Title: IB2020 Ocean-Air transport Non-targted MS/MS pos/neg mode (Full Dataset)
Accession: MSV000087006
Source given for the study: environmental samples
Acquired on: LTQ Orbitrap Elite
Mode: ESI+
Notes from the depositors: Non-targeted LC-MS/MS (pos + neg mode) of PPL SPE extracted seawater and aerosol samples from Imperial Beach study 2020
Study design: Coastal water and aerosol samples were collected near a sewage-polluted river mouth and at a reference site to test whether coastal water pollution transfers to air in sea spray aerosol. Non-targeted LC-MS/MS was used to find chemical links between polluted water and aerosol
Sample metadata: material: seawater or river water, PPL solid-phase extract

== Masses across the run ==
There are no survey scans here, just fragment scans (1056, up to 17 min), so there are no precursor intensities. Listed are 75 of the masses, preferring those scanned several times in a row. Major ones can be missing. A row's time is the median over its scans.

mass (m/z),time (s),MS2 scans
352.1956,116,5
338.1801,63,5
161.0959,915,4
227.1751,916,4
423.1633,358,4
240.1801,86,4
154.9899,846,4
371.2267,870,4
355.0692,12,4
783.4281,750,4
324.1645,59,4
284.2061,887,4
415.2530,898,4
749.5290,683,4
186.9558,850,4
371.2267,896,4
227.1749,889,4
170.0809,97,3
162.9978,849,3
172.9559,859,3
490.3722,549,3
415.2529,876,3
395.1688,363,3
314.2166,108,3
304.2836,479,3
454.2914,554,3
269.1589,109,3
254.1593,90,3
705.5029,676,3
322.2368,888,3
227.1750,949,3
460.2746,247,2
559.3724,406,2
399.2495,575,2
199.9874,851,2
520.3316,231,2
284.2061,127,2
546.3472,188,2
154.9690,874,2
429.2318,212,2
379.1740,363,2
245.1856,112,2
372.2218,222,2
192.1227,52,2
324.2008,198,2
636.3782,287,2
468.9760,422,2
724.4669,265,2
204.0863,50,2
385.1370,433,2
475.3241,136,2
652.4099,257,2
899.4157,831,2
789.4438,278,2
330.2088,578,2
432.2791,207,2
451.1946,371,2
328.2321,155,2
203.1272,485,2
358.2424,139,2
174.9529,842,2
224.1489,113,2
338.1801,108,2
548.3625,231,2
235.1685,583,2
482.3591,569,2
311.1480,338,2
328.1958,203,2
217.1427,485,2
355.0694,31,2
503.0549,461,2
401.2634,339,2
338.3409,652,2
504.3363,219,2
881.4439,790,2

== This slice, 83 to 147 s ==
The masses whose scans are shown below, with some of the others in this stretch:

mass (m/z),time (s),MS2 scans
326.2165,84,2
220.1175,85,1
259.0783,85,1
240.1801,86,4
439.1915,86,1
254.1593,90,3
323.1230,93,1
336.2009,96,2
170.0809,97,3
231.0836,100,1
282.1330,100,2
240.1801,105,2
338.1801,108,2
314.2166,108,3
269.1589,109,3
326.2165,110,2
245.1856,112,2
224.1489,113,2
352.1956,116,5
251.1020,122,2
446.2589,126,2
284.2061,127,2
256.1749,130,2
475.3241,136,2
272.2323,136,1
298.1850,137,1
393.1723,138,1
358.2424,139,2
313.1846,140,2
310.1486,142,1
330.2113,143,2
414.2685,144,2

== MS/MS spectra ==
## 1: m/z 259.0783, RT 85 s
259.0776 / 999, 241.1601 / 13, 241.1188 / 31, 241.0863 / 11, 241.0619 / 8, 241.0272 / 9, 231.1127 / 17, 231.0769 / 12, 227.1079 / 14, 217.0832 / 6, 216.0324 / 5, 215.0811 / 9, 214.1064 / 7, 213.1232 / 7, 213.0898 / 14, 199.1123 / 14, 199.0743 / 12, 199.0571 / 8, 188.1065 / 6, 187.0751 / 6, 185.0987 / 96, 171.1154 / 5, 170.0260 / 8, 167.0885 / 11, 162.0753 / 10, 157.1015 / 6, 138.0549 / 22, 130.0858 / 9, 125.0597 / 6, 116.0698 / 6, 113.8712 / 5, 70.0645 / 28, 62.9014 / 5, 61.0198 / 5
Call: By mass alone: 171.1154 C13H15+, 116.0698 C5H10NO2+, 70.0645 C4H8N+. Possible markers: 70.0645 (proline immonium).

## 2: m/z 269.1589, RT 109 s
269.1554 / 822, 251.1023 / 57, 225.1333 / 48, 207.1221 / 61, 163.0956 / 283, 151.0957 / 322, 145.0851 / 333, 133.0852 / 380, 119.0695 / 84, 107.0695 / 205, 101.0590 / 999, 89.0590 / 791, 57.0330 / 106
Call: Candidate ion formulas, none certain: C11H25O7+, score 0.72. If right, neutral C11H24O7, [M+H]+. Under C11H25O7+: assigned product ions: 207.1221 C9H19O5+, 163.0956 C7H15O4+, 151.0957 C6H15O4+, 145.0851 C7H13O3+, 133.0852 C6H13O3+, 119.0695 C5H11O3+, 107.0695 C4H11O3+, 101.0590 C5H9O2+, 89.0590 C4H9O2+, 57.0330 C3H5O+.

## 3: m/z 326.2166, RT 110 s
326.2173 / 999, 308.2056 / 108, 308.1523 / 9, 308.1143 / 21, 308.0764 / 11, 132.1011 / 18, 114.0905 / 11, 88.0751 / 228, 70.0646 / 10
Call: Candidate ion formulas, none certain: C14H32NO7+, score 0.93. If right, neutral C14H31NO7, [M+H]+. Under C14H32NO7+: assigned ions: 308.2056 C14H30NO6+, 132.1011 C6H14NO2+, 114.0905 C6H12NO+, 88.0751 C4H10NO+, 70.0646 C4H8N+. Neutral losses: H2O to 308.2056.

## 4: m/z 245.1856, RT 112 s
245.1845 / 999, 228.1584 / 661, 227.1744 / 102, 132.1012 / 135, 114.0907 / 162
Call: Likely N-(6-aminohexanoyl)-6-aminohexanoic acid, NCCCCCC(=O)NCCCCCC(=O)O (C12H24N2O3, [M+H]+). Class: Fatty Acyls.
Candidates for C12H24N2O3 [M+H]+, with the chance of each:
N-(6-aminohexanoyl)-6-aminohexanoic acid, NCCCCCC(=O)NCCCCCC(=O)O: 74%
something else: 26%
Peak formulas, by exact mass:
114.0907: C6H12NO+
132.1012: C6H14NO2+
227.1744: C12H23N2O2+
228.1584: C12H22NO3+
245.1845: C12H25N2O3+ precursor

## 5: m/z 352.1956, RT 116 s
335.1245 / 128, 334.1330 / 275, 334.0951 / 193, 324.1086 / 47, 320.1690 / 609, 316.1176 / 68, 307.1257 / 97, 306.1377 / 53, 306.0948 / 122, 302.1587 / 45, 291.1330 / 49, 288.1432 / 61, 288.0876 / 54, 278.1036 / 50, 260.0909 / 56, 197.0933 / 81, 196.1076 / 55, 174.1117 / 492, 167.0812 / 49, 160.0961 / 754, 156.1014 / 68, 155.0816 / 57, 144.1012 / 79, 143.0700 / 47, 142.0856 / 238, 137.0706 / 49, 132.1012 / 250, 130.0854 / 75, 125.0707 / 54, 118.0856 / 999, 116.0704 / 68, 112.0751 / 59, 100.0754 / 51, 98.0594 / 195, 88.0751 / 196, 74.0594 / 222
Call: Ion C15H30NO8+, likely [M+H]+ of C15H29NO8; structure open.
Peak formulas, by exact mass:
74.0594: C3H8NO+
88.0751: C4H10NO+
98.0594: C5H8NO+
100.0754: C5H10NO+
112.0751: C6H10NO+
116.0704: C5H10NO2+
118.0856: C5H12NO2+
130.0854: C6H12NO2+
132.1012: C6H14NO2+
142.0856: C7H12NO2+
143.0700: C7H11O3+
144.1012: C7H14NO2+
156.1014: C8H14NO2+
160.0961: C7H14NO3+
174.1117: C8H16NO3+
288.1432: C13H22NO6+
302.1587: C14H24NO6+
320.1690: C14H26NO7+

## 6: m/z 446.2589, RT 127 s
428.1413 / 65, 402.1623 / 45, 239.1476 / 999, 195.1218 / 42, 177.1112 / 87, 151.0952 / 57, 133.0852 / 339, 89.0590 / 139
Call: Candidate ion formulas, none certain: C18H40NO11+, score 0.36. By mass alone: 151.0952 C6H15O4+, 133.0852 C6H13O3+, 89.0590 C4H9O2+. Possible markers: 133.0852 (polyethylene glycol unit).

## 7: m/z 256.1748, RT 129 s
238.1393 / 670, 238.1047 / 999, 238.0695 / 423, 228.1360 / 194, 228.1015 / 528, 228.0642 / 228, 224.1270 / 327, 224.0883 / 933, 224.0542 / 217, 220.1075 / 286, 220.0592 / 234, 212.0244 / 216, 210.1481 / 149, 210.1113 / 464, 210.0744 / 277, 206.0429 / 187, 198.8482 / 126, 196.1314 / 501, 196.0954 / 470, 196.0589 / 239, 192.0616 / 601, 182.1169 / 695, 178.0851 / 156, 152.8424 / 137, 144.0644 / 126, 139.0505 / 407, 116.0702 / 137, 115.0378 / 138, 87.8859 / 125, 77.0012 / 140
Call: Best ion formula, uncertain: C10H26NO6+. Another ion of the same compound would help confirm this.

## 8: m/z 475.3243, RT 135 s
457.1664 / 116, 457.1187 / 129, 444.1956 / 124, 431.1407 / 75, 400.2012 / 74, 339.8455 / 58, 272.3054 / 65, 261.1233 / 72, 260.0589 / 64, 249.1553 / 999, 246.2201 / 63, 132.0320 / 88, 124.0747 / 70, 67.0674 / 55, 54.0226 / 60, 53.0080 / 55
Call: Best ion formula, uncertain: C24H44N4NaO4+. Another ion of the same compound would help confirm this.
Peak formulas, by exact mass:
124.0747: C7H10NO+
246.2201: C17H28N+
249.1553: C12H22N2NaO2+

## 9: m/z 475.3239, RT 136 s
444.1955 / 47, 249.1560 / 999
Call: Best ion formula, uncertain: C24H44N4NaO4+. Another ion of the same compound would help confirm this.
Peak formulas, by exact mass:
249.1560: C12H22N2NaO2+

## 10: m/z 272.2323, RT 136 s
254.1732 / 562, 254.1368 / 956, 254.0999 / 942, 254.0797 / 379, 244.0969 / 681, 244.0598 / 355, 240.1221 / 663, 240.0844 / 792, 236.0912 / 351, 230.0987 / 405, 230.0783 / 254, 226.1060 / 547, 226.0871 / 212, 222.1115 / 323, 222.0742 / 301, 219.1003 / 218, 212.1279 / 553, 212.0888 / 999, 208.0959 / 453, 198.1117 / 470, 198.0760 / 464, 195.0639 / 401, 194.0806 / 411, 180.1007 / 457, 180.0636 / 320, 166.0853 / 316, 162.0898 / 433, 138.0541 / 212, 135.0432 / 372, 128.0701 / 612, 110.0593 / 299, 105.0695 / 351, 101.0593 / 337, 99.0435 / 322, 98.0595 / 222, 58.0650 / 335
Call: Best ion formula, uncertain: C14H30N3O2+. A better scan would help confirm this.

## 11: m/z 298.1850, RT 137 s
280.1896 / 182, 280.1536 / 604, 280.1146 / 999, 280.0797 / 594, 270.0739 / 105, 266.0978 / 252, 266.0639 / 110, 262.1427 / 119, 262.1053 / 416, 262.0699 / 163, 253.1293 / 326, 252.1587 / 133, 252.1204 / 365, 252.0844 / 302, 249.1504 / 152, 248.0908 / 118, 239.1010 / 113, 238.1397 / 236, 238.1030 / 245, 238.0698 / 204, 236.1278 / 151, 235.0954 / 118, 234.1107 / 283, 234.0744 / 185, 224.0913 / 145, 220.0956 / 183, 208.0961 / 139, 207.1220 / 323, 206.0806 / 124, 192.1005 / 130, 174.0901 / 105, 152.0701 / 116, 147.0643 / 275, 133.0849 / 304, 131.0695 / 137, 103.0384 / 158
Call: Composition C12H28NO7+; not identified further. A better scan would help confirm this.

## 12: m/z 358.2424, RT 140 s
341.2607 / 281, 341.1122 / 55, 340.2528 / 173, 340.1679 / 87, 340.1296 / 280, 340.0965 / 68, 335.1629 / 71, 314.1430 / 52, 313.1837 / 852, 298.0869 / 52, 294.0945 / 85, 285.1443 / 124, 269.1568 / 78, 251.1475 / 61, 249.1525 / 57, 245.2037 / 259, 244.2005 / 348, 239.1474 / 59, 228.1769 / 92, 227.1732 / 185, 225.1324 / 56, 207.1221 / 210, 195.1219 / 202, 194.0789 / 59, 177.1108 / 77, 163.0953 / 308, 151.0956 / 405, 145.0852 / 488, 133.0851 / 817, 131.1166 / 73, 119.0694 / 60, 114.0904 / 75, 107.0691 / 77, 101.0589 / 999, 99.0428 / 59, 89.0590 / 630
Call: Ion C15H36NO8+, likely [M+NH4]+ of C15H32O8; structure open.
Peak formulas, by exact mass:
89.0590: C4H9O2+
99.0428: C5H7O2+
101.0589: C5H9O2+
107.0691: C4H11O3+
119.0694: C5H11O3+
133.0851: C6H13O3+
145.0852: C7H13O3+
151.0956: C6H15O4+
163.0953: C7H15O4+
177.1108: C8H17O4+
195.1219: C8H19O5+
225.1324: C9H21O6+
239.1474: C10H23O6+
269.1568: C11H25O7+
313.1837: C13H29O8+

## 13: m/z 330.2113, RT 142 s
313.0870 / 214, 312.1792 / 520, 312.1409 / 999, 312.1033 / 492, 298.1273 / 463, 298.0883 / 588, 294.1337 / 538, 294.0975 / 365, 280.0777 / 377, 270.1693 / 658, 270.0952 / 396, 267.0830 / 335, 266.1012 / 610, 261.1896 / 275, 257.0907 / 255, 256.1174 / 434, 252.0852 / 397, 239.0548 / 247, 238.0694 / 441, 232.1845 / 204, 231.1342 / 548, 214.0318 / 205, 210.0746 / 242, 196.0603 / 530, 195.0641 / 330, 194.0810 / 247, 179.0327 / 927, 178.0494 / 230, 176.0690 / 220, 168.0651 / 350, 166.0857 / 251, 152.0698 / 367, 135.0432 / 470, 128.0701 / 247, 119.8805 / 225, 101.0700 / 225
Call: Best ion formula, uncertain: C13H32NO8+. Another ion of the same compound would help confirm this.

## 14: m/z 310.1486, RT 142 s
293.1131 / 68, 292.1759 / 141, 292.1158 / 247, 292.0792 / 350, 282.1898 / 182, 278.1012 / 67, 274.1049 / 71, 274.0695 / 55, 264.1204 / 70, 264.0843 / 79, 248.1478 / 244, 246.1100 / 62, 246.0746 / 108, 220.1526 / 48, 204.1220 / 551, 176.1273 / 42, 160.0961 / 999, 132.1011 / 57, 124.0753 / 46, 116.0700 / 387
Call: Candidate ion formulas, none certain: C12H24NO8+, score 0.66. Under C12H24NO8+: peaks explained: 248.1478 C11H22NO5+, 220.1526 C10H22NO4+, 204.1220 C9H18NO4+, 176.1273 C8H18NO3+, 160.0961 C7H14NO3+.

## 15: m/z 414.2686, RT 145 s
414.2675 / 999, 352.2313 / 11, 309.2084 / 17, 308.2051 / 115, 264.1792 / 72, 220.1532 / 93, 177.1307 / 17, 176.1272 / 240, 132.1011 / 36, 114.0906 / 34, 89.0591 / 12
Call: Ion C18H40NO9+, likely [M+H]+ of C18H39NO9; structure open.
Candidates for C18H39NO9 [M+H]+, with the chance of each:
OCCOCCOCCNCCOCCOCCOCCOCCOCCO: 19%
OCCOCCOCCN(CCOCCOCCO)CCOCCOCCO: 11%
OCCOCCOCCOCCOCCN(CCOCCO)CCOCCO (in silico): 3%
something else: 67%
Peak formulas, by exact mass:
89.0591: C4H9O2+
114.0906: C6H12NO+
132.1011: C6H14NO2+
176.1272: C8H18NO3+
220.1532: C10H22NO4+
264.1792: C12H26NO5+
308.2051: C14H30NO6+
352.2313: C16H34NO7+
414.2675: C18H40NO9+ precursor

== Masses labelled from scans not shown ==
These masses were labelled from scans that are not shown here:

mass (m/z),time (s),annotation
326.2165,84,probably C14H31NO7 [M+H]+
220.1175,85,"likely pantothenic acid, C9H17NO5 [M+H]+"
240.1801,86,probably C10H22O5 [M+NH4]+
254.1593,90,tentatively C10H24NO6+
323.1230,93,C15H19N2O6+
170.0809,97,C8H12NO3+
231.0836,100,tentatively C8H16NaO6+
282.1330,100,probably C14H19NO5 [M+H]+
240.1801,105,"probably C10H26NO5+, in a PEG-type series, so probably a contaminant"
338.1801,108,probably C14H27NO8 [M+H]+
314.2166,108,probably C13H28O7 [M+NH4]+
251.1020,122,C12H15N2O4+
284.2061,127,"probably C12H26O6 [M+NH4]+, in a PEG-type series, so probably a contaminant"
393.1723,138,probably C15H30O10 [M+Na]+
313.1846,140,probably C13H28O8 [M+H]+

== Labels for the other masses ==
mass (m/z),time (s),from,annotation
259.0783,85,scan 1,not assigned
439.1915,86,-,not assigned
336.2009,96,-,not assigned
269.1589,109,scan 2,not assigned
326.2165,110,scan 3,not assigned
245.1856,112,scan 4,"likely N-(6-aminohexanoyl)-6-aminohexanoic acid, C12H24N2O3 [M+H]+, usually a lab contaminant"
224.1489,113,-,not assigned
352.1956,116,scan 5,probably C15H29NO8 [M+H]+
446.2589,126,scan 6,not assigned
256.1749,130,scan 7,"tentatively C10H26NO6+, in a PEG-type series, so probably a contaminant"
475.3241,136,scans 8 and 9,tentatively C24H44N4NaO4+
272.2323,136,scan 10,tentatively C14H30N3O2+
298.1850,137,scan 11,"probably C12H28NO7+, in a PEG-type series, so probably a contaminant"
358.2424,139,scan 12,probably C15H32O8 [M+NH4]+
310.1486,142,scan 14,not assigned
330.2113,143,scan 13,tentatively C13H32NO8+
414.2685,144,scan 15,probably C18H39NO9 [M+H]+